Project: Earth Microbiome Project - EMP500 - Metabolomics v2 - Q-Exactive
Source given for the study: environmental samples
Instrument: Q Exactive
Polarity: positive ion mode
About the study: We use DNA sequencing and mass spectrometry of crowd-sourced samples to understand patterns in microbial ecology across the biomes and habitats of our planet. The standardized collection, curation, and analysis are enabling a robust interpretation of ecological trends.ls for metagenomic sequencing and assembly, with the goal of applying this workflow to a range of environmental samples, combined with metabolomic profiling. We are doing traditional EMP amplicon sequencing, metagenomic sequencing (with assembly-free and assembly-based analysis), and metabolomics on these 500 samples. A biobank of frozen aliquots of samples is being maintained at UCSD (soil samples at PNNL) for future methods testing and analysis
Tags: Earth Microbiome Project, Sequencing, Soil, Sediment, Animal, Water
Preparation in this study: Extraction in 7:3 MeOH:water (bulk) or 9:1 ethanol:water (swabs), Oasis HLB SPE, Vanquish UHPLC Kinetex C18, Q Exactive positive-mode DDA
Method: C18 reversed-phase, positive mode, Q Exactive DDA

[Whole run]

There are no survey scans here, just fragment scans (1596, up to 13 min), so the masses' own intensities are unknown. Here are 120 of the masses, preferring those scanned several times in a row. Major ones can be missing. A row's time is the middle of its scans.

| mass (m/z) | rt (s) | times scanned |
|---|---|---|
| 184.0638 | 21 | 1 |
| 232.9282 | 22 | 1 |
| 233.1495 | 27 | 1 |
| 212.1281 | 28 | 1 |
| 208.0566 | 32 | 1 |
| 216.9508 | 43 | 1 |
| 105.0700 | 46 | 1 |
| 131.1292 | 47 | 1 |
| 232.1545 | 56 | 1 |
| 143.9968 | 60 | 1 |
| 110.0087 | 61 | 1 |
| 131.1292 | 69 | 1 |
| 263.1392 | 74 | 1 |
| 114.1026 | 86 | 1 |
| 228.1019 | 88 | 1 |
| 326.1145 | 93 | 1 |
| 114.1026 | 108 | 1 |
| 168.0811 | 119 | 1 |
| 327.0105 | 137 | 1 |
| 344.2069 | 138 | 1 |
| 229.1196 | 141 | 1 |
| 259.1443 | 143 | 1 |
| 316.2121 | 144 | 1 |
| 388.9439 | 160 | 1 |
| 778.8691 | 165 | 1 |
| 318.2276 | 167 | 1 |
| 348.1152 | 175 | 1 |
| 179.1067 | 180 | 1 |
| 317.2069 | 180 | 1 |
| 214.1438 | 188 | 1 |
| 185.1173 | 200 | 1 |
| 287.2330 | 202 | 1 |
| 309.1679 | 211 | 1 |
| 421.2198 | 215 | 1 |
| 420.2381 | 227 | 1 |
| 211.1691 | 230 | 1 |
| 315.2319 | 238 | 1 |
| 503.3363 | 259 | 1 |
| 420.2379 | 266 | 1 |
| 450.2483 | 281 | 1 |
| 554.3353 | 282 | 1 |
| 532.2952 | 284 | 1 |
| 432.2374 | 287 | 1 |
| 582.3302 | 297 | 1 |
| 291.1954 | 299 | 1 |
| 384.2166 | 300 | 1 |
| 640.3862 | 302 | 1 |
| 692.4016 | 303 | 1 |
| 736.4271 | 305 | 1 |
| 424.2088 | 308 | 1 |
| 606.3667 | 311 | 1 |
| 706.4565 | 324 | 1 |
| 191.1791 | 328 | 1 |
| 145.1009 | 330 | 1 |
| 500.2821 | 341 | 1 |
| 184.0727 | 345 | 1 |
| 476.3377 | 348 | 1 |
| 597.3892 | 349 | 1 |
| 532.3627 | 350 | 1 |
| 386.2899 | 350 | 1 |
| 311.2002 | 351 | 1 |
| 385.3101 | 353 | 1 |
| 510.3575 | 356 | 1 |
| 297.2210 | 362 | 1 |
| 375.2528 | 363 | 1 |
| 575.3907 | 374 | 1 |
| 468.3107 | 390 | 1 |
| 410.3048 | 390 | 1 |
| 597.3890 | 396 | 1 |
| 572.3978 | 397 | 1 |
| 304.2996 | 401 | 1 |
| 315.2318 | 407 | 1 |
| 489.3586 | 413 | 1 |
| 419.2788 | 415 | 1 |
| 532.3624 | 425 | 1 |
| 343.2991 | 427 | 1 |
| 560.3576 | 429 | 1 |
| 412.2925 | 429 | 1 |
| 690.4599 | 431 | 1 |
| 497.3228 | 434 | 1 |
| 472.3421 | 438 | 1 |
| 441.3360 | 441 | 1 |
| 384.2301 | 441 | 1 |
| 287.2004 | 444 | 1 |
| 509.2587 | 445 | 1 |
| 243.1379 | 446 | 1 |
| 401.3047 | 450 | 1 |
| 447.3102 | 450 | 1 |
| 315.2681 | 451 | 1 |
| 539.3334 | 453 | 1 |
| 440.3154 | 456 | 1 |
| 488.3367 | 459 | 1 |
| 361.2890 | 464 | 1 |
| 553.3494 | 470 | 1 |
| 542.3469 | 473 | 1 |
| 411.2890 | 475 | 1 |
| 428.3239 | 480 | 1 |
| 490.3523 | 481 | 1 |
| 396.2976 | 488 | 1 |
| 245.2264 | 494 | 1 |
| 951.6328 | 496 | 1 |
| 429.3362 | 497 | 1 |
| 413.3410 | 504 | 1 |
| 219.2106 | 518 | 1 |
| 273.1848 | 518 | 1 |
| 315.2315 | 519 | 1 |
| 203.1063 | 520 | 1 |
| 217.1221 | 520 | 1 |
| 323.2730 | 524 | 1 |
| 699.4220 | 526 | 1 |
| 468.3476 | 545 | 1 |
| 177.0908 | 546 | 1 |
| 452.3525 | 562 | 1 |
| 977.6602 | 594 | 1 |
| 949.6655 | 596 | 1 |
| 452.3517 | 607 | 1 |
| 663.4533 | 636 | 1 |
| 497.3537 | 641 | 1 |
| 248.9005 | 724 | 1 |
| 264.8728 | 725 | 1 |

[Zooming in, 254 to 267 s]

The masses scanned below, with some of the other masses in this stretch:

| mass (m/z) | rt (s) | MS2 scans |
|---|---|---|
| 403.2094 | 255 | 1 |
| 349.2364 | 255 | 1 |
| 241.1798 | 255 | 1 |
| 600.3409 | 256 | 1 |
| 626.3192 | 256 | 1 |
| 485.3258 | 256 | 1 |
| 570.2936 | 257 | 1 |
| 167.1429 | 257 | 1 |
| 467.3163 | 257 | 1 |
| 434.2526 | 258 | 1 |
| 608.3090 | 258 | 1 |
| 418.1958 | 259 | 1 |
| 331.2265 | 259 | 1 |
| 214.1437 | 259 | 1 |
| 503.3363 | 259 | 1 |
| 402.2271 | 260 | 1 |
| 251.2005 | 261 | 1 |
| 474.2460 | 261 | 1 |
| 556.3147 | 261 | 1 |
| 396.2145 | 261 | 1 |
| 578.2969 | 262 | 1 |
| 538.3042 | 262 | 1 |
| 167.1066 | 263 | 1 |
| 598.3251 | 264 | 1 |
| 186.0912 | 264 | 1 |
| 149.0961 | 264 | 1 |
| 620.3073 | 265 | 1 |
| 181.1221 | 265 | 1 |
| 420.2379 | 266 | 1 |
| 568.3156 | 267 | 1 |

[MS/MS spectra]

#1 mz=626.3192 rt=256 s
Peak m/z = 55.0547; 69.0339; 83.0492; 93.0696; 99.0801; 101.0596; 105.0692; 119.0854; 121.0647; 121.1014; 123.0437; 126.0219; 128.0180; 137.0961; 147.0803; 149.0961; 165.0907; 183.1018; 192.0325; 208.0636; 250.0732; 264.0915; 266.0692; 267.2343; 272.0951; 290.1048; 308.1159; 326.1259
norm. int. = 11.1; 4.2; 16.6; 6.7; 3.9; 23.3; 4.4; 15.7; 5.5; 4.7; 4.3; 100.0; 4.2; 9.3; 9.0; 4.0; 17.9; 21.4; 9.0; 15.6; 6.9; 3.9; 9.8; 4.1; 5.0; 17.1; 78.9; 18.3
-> Fragments with one fitting formula: 137.0961 C9H13O+, 121.0647 C8H9O+, 119.0854 C9H11+, 101.0596 C5H9O2+, 93.0696 C7H9+, 83.0492 C5H7O+, 55.0547 C4H7+.

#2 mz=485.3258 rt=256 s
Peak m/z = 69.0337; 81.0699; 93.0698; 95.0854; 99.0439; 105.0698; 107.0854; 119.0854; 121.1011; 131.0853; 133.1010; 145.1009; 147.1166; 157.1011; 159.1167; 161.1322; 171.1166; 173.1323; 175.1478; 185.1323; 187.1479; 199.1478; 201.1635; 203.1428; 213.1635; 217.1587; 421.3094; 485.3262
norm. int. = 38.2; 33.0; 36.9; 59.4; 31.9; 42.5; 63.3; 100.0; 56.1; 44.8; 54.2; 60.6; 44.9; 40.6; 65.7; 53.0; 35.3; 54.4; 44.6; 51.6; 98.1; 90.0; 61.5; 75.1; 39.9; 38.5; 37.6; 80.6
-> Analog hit: Asiatic Acid | CC1CCC2(C(=O)O)CCC3(C)C(=CCC4C5(C)CC(O)C(O)C(C)(CO)C5CCC43C)C2C1C | [M+H-H2O]+ | delta +13.9793 | +O -H2. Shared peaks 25, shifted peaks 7. That gives C30H45O5+. The scaffold is a hypothesis.
Peak assignments: 485.3262 precursor; 421.3094 C29H41O2+ loss of CH2O2 + H2O; 217.1587 C15H21O+; 213.1635 C16H21+; 203.1428 C14H19O+; 201.1635 C15H21+; 199.1478 C15H19+; 187.1479 C14H19+; 175.1478 C13H19+; 173.1323 C13H17+; 171.1166 C13H15+; 161.1322 C12H17+; 159.1167 C12H15+; 157.1011 C12H13+; 147.1166 C11H15+; 145.1009 C11H13+; 131.0853 C10H11+; 119.0854 C9H11+; 107.0854 C8H11+; 105.0698 C8H9+; 95.0854 C7H11+; 93.0698 C7H9+; 81.0699 C6H9+; 69.0337 C4H5O+

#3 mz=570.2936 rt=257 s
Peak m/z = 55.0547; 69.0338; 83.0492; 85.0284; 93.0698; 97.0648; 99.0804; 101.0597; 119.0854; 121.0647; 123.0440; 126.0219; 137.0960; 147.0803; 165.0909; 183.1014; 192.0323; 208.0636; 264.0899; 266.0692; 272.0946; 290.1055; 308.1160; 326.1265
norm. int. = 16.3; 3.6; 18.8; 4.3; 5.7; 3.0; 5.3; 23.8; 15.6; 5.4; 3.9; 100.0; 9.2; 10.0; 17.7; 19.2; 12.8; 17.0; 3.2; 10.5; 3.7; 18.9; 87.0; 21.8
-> Fragments with one fitting formula: 137.0960 C9H13O+, 121.0647 C8H9O+, 119.0854 C9H11+, 101.0597 C5H9O2+, 99.0804 C6H11O+, 93.0698 C7H9+, 83.0492 C5H7O+, 55.0547 C4H7+. Formula candidates: C25H48NO11S+ 0.10.

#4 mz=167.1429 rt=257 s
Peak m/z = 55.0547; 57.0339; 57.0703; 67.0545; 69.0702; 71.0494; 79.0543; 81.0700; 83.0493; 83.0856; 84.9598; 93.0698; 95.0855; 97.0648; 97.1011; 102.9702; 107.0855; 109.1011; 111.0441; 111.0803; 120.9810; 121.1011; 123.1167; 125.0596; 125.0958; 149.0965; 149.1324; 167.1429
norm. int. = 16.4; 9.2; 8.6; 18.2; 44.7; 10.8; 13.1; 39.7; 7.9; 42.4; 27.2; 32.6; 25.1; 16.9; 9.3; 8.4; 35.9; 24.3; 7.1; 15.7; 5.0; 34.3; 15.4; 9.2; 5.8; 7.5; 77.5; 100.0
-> Ion formula C11H19O+; adduct and structure open.
Peak assignments: 167.1429 precursor; 149.1324 C11H17+ loss of H2O; 125.0958 C8H13O+ loss of C3H6; 111.0803 C7H11O+ loss of C4H8; 109.1011 C8H13+ loss of C3H6O; 107.0855 C8H11+ loss of C3H8O; 97.1011 C7H13+ loss of C4H6O; 97.0648 C6H9O+ loss of C5H10; 95.0855 C7H11+ loss of C4H8O; 93.0698 C7H9+ loss of C4H10O; 83.0856 C6H11+ loss of C5H8O; 83.0493 C5H7O+ loss of C6H12; 81.0700 C6H9+ loss of C5H10O; 79.0543 C6H7+ loss of C5H12O; 71.0494 C4H7O+ loss of C7H12; 69.0702 C5H9+ loss of C6H10O; 67.0545 C5H7+; 57.0703 C4H9+; 57.0339 C3H5O+; 55.0547 C4H7+

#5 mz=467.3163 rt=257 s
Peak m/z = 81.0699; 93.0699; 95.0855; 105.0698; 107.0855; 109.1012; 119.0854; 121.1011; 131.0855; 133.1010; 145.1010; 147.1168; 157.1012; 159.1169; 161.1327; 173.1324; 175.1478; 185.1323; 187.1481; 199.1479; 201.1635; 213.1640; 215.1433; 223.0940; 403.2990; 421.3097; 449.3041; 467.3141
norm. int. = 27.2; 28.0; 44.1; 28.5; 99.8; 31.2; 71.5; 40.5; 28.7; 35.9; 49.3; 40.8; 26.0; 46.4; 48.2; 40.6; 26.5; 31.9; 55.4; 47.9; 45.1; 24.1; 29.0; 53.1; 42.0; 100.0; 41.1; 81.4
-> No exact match. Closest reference: Asiatic Acid, CC1CCC2(C(=O)O)CCC3(C)C(=CCC4C5(C)CC(O)C(O)C(C)(CO)C5CCC43C)C2C1C ([M+H-H2O]+ 471.3469), shifted by -4.0313 (-H4). (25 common, 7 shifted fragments) Ion formula C30H43O4+. Treat the relationship as a lead only.
Peak assignments: 467.3141 precursor; 449.3041 C30H41O3+ loss of H2O; 421.3097 C29H41O2+ loss of CH2O2; 403.2990 C29H39O+ loss of CH2O2 + H2O; 215.1433 C15H19O+; 213.1640 C16H21+; 201.1635 C15H21+; 199.1479 C15H19+; 187.1481 C14H19+; 185.1323 C14H17+; 175.1478 C13H19+; 173.1324 C13H17+; 161.1327 C12H17+; 159.1169 C12H15+; 157.1012 C12H13+; 147.1168 C11H15+; 145.1010 C11H13+; 131.0855 C10H11+; 119.0854 C9H11+; 109.1012 C8H13+; 107.0855 C8H11+; 105.0698 C8H9+; 95.0855 C7H11+; 93.0699 C7H9+; 81.0699 C6H9+

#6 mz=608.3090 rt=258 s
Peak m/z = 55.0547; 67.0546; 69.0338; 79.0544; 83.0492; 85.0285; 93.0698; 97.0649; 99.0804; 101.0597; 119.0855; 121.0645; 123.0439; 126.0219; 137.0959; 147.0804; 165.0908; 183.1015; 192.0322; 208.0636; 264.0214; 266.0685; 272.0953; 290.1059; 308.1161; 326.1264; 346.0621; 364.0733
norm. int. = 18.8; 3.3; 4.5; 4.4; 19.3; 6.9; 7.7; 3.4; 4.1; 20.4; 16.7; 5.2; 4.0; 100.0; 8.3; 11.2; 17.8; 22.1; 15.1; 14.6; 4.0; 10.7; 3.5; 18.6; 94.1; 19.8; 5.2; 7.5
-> Fragments with one fitting formula: 137.0959 C9H13O+, 121.0645 C8H9O+, 119.0855 C9H11+, 101.0597 C5H9O2+, 93.0698 C7H9+, 85.0285 C4H5O2+, 83.0492 C5H7O+, 55.0547 C4H7+.

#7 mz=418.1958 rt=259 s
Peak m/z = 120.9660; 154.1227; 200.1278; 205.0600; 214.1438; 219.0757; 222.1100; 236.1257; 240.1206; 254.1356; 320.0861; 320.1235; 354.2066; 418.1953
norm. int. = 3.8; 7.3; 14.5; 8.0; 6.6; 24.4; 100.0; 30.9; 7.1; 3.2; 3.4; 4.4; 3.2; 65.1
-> Fragments with one fitting formula: 154.1227 C9H16NO+. Formula candidates: C17H34NNaO7P+ 0.14.

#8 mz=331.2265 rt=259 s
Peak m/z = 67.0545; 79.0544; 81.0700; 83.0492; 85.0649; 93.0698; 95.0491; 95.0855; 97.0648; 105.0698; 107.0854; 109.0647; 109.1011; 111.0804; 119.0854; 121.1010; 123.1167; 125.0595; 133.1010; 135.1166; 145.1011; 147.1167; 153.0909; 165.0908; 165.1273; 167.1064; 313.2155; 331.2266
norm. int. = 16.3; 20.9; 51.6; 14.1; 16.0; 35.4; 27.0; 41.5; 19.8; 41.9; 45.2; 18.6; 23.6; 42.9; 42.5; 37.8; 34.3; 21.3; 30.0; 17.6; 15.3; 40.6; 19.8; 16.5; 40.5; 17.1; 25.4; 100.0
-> Ion C21H31O3+, likely [M+H]+ of C21H30O3; structure open.
Peak assignments: 331.2266 precursor; 313.2155 C21H29O2+ loss of H2O; 167.1064 C10H15O2+; 165.1273 C11H17O+; 165.0908 C10H13O2+; 153.0909 C9H13O2+; 147.1167 C11H15+; 145.1011 C11H13+; 125.0595 C7H9O2+; 119.0854 C9H11+; 111.0804 C7H11O+; 109.1011 C8H13+; 109.0647 C7H9O+; 107.0854 C8H11+; 105.0698 C8H9+; 97.0648 C6H9O+; 95.0855 C7H11+; 95.0491 C6H7O+; 93.0698 C7H9+; 85.0649 C5H9O+; 83.0492 C5H7O+; 81.0700 C6H9+; 79.0544 C6H7+; 67.0545 C5H7+

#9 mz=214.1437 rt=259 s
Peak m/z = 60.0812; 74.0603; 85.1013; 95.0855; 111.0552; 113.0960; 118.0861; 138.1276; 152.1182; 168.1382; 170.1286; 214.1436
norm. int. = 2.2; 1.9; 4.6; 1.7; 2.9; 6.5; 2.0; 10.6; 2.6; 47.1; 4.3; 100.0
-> Ion formula C11H20NO3+; adduct and structure open. Class: Carboxylic acids and derivatives.
Peak assignments: 214.1436 precursor; 168.1382 C10H18NO+ loss of CH2O2; 138.1276 C9H16N+ loss of C2H4O3; 118.0861 C5H12NO2+ loss of C6H8O; 113.0960 C7H13O+; 85.1013 C6H13+; 74.0603 C3H8NO+; 60.0812 C3H10N+

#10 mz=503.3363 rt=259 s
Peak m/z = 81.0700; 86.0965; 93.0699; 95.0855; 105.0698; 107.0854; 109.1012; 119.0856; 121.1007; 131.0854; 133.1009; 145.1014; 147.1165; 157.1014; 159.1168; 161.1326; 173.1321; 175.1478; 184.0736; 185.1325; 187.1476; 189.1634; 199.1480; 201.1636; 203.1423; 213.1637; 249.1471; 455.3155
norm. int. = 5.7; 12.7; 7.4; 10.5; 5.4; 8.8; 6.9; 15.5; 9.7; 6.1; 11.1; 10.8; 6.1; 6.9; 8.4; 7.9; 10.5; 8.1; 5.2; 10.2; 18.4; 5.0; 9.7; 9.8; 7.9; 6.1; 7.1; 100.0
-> Fragments with one fitting formula: 173.1321 C13H17+, 161.1326 C12H17+, 159.1168 C12H15+, 157.1014 C12H13+, 147.1165 C11H15+, 145.1014 C11H13+, 131.0854 C10H11+, 119.0856 C9H11+, 109.1012 C8H13+, 107.0854 C8H11+, 105.0698 C8H9+, 95.0855 C7H11+, 93.0699 C7H9+, 86.0965 C5H12N+, 81.0700 C6H9+.

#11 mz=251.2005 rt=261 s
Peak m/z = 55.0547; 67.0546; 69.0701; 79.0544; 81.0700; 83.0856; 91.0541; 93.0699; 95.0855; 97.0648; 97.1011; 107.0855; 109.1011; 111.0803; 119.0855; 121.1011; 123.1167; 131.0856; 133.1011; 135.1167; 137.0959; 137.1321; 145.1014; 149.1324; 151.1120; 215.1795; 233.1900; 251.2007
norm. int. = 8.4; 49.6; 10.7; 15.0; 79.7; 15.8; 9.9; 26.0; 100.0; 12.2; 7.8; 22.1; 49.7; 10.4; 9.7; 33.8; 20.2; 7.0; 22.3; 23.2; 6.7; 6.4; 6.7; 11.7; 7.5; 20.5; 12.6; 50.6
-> Ion formula C16H27O2+; adduct and structure open.
Peak assignments: 251.2007 precursor; 233.1900 C16H25O+ loss of H2O; 215.1795 C16H23+ loss of 2 H2O; 151.1120 C10H15O+; 149.1324 C11H17+; 137.1321 C10H17+; 137.0959 C9H13O+; 131.0856 C10H11+; 119.0855 C9H11+; 111.0803 C7H11O+; 109.1011 C8H13+; 107.0855 C8H11+; 97.1011 C7H13+; 97.0648 C6H9O+; 95.0855 C7H11+; 93.0699 C7H9+; 91.0541 C7H7+; 83.0856 C6H11+; 81.0700 C6H9+; 79.0544 C6H7+; 69.0701 C5H9+; 67.0546 C5H7+; 55.0547 C4H7+

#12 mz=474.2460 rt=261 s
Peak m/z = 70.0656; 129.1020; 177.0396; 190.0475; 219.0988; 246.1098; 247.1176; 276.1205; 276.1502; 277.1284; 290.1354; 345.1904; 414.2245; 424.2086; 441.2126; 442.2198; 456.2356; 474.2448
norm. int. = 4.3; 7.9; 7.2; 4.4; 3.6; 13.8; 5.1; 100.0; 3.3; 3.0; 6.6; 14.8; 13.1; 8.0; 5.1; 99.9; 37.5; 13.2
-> Ion C24H37NNaO7+, likely [M+Na]+ of C24H37NO7; structure open.
Peak assignments: 474.2448 precursor; 456.2356 C24H35NNaO6+ loss of H2O; 442.2198 C23H33NNaO6+ loss of CH4O; 414.2245 C22H33NNaO5+ loss of C2H4O2; 345.1904 C17H29O7+; 290.1354 C14H21NNaO4+; 276.1205 C13H19NNaO4+; 247.1176 C11H19O6+; 246.1098 C12H17NNaO3+; 190.0475 C8H9NNaO3+; 177.0396 C6H9O6+; 70.0656 C4H8N+

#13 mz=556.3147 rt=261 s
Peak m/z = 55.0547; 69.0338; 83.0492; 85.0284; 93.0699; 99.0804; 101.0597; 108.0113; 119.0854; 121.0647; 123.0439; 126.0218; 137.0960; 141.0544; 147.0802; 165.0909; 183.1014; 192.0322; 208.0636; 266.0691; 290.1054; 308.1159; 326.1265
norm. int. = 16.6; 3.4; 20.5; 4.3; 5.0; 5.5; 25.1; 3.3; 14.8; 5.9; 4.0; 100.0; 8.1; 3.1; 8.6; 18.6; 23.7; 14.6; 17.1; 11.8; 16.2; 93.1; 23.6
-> Fragments with one fitting formula: 137.0960 C9H13O+, 121.0647 C8H9O+, 119.0854 C9H11+, 101.0597 C5H9O2+, 99.0804 C6H11O+, 83.0492 C5H7O+, 55.0547 C4H7+. Formula candidates: C25H50NO10S+ 0.12.

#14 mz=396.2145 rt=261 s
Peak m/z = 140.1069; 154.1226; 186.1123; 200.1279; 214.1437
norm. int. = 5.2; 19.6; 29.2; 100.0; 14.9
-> Formula candidates: C17H35NO7P+ 0.69. Under C17H35NO7P+: fragment formulas: 214.1437 C11H20NO3+, 200.1279 C10H18NO3+, 186.1123 C9H16NO3+, 154.1226 C9H16NO+, 140.1069 C8H14NO+.

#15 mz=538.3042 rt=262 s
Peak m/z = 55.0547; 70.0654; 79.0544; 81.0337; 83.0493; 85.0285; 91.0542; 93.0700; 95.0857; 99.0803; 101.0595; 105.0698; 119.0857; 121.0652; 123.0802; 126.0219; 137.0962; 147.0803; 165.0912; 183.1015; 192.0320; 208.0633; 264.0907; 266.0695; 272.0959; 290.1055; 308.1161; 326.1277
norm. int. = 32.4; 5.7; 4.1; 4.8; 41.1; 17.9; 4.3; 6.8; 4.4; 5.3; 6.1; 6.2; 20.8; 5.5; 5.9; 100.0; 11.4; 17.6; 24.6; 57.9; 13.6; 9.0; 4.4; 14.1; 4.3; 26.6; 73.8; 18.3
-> Formula candidates: C25H48NO9S+ 0.81. Under C25H48NO9S+: assigned ions: 326.1277 C12H24NO7S+, 308.1161 C12H22NO6S+, 290.1055 C12H20NO5S+, 272.0959 C12H18NO4S+, 266.0695 C9H16NO6S+, 264.0907 C10H18NO5S+, 208.0633 C7H14NO4S+, 192.0320 C6H10NO4S+, 183.1015 C10H15O3+, 165.0912 C10H13O2+, 147.0803 C10H11O+, 137.0962 C9H13O+, 123.0802 C8H11O+, 121.0652 C8H9O+, 119.0857 C9H11+, 105.0698 C8H9+, 101.0595 C5H9O2+, 99.0803 C6H11O+, 95.0857 C7H11+, 93.0700 C7H9+, 91.0542 C7H7+, 85.0285 C4H5O2+, 83.0493 C5H7O+, 81.0337 C5H5O+, 79.0544 C6H7+, 55.0547 C4H7+.

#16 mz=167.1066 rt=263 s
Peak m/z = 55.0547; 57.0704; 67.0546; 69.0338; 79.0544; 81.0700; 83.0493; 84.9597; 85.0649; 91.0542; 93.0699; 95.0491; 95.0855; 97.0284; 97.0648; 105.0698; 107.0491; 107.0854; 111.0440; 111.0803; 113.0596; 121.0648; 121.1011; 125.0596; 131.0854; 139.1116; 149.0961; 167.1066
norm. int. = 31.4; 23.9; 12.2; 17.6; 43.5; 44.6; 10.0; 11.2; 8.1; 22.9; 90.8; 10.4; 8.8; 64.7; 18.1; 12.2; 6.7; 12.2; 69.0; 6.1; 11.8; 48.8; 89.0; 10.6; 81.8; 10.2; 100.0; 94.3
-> Ion formula C10H15O2+; adduct and structure open.
Peak assignments: 167.1066 precursor; 149.0961 C10H13O+ loss of H2O; 139.1116 C9H15O+ loss of CO; 131.0854 C10H11+ loss of 2 H2O; 125.0596 C7H9O2+ loss of C3H6; 121.0648 C8H9O+ loss of C2H6O; 113.0596 C6H9O2+ loss of C4H6; 111.0803 C7H11O+ loss of C3H4O; 111.0440 C6H7O2+ loss of C4H8; 107.0854 C8H11+ loss of C2H4O2; 107.0491 C7H7O+ loss of C3H8O; 105.0698 C8H9+ loss of C2H6O2; 97.0648 C6H9O+ loss of C4H6O; 97.0284 C5H5O2+ loss of C5H10; 95.0855 C7H11+ loss of C3H4O2; 95.0491 C6H7O+ loss of C4H8O; 93.0699 C7H9+ loss of C3H6O2; 91.0542 C7H7+ loss of C3H8O2; 85.0649 C5H9O+ loss of C5H6O; 83.0493 C5H7O+ loss of C5H8O; 81.0700 C6H9+ loss of C4H6O2; 79.0544 C6H7+ loss of C4H8O2; 69.0338 C4H5O+ loss of C6H10O; 67.0546 C5H7+; 57.0704 C4H9+; 55.0547 C4H7+

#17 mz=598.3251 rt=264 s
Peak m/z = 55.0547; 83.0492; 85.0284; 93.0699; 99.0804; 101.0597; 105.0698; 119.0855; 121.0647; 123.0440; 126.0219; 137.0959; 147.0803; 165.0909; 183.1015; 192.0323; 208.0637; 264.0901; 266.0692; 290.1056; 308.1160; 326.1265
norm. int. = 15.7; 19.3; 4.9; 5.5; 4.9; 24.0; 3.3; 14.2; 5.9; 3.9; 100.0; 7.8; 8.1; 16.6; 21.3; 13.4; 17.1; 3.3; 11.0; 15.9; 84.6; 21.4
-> Formula candidates: C27H52NO11S+ 0.70. Under C27H52NO11S+: fragment formulas: 326.1265 C12H24NO7S+, 308.1160 C12H22NO6S+, 290.1056 C12H20NO5S+, 266.0692 C9H16NO6S+, 208.0637 C7H14NO4S+, 192.0323 C6H10NO4S+, 183.1015 C10H15O3+, 165.0909 C10H13O2+, 147.0803 C10H11O+, 137.0959 C9H13O+, 126.0219 C2H8NO3S+, 121.0647 C8H9O+, 119.0855 C9H11+, 101.0597 C5H9O2+, 99.0804 C6H11O+, 93.0699 C7H9+, 85.0284 C4H5O2+, 83.0492 C5H7O+, 55.0547 C4H7+.

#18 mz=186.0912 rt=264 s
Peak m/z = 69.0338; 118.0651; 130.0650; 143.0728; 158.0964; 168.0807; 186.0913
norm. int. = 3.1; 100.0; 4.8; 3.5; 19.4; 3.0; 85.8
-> [M+H]+ of C12H11NO; best candidate, uncertain: N-(2-ethynylphenyl)cyclopropanecarboxamide, C#Cc1ccccc1NC(=O)C1CC1.
Peak assignments: 186.0913 precursor; 158.0964 C11H12N+ loss of CO; 130.0650 C9H8N+ loss of C3H4O; 118.0651 C8H8N+ loss of C4H4O
Chance of each structure for C12H11NO [M+H]+: 0.56 N-(2-ethynylphenyl)cyclopropanecarboxamide, C#Cc1ccccc1NC(=O)C1CC1; 0.09 N-(2-ethynylphenyl)but-2-enamide, C#Cc1ccccc1NC(=O)C=CC; 0.35 not listed

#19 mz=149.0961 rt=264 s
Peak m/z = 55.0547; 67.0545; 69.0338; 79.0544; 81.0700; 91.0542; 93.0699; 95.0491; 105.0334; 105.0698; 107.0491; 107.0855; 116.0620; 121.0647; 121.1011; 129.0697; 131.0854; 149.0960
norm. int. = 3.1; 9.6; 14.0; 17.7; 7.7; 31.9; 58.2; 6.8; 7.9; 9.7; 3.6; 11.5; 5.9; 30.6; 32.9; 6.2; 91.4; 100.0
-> Ion formula C10H13O+; adduct and structure open.
Peak assignments: 149.0960 precursor; 131.0854 C10H11+ loss of H2O; 121.0647 C8H9O+ loss of C2H4; 107.0855 C8H11+ loss of C2H2O; 105.0698 C8H9+ loss of C2H4O; 105.0334 C7H5O+ loss of C3H8; 95.0491 C6H7O+ loss of C4H6; 93.0699 C7H9+ loss of C3H4O; 91.0542 C7H7+ loss of C3H6O; 81.0700 C6H9+ loss of C4H4O; 79.0544 C6H7+ loss of C4H6O; 69.0338 C4H5O+ loss of C6H8; 67.0545 C5H7+ loss of C5H6O

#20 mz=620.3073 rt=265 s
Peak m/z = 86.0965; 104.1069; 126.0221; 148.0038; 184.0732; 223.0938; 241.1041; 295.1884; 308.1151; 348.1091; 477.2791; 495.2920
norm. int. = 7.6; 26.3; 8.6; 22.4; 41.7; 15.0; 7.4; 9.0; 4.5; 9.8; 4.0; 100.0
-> Fragments with one fitting formula: 104.1069 C5H14NO+, 86.0965 C5H12N+. Formula candidates: C27H51NNaO11S+ 0.27.

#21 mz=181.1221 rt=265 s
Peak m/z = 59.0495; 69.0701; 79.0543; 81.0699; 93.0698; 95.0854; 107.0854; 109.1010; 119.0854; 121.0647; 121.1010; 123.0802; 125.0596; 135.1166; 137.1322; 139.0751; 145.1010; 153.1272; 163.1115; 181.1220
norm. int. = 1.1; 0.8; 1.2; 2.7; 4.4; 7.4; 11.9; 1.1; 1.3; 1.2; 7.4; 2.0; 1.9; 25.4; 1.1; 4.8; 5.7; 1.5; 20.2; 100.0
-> [M+H]+ of Dihydroactinidiolide (C11H16O2); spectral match. CC1(C)CCCC2(C)OC(=O)C=C12. Belongs to Organoheterocyclic compounds / Benzofurans.
Peak assignments: 181.1220 precursor; 163.1115 C11H15O+ loss of H2O; 153.1272 C10H17O+ loss of CO; 145.1010 C11H13+ loss of 2 H2O; 139.0751 C8H11O2+ loss of C3H6; 137.1322 C10H17+ loss of CO2; 125.0596 C7H9O2+ loss of C4H8; 123.0802 C8H11O+ loss of C3H6O; 121.0647 C8H9O+ loss of C3H8O; 119.0854 C9H11+ loss of C2H6O2; 109.1010 C8H13+ loss of C3H4O2; 107.0854 C8H11+ loss of C3H6O2; 95.0854 C7H11+ loss of C4H6O2; 93.0698 C7H9+ loss of C4H8O2; 81.0699 C6H9+; 79.0543 C6H7+; 69.0701 C5H9+; 59.0495 C3H7O+

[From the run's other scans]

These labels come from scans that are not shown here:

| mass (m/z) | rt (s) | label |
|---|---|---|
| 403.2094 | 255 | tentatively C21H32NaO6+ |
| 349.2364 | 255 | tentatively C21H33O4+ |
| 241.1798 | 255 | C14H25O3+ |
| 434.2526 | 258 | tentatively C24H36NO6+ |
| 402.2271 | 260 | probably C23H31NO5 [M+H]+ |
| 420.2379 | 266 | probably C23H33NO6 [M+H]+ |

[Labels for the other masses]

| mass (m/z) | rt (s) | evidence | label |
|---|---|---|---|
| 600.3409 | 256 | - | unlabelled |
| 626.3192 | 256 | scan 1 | unlabelled |
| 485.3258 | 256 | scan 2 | C30H45O5+ |
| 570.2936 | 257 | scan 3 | unlabelled |
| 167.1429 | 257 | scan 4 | C11H19O+ |
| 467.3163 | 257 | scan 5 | C30H43O4+ |
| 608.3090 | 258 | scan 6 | unlabelled |
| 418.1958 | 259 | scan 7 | unlabelled |
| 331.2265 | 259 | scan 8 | probably C21H30O3 [M+H]+ |
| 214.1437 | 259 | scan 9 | C11H20NO3+ |
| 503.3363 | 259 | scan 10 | unlabelled |
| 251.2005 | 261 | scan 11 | C16H27O2+ |
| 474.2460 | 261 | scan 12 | probably C24H37NO7 [M+Na]+ |
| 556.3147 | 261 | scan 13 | unlabelled |
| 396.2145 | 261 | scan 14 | unlabelled |
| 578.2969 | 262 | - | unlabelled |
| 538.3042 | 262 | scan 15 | unlabelled |
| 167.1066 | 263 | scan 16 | C10H15O2+ |
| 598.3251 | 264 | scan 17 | unlabelled |
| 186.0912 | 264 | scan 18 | tentatively N-(2-ethynylphenyl)cyclopropanecarboxamide, C12H11NO [M+H]+ |
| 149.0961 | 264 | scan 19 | C10H13O+ |
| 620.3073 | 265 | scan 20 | unlabelled |
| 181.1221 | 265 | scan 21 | putatively Dihydroactinidiolide, C11H16O2 [M+H]+ |
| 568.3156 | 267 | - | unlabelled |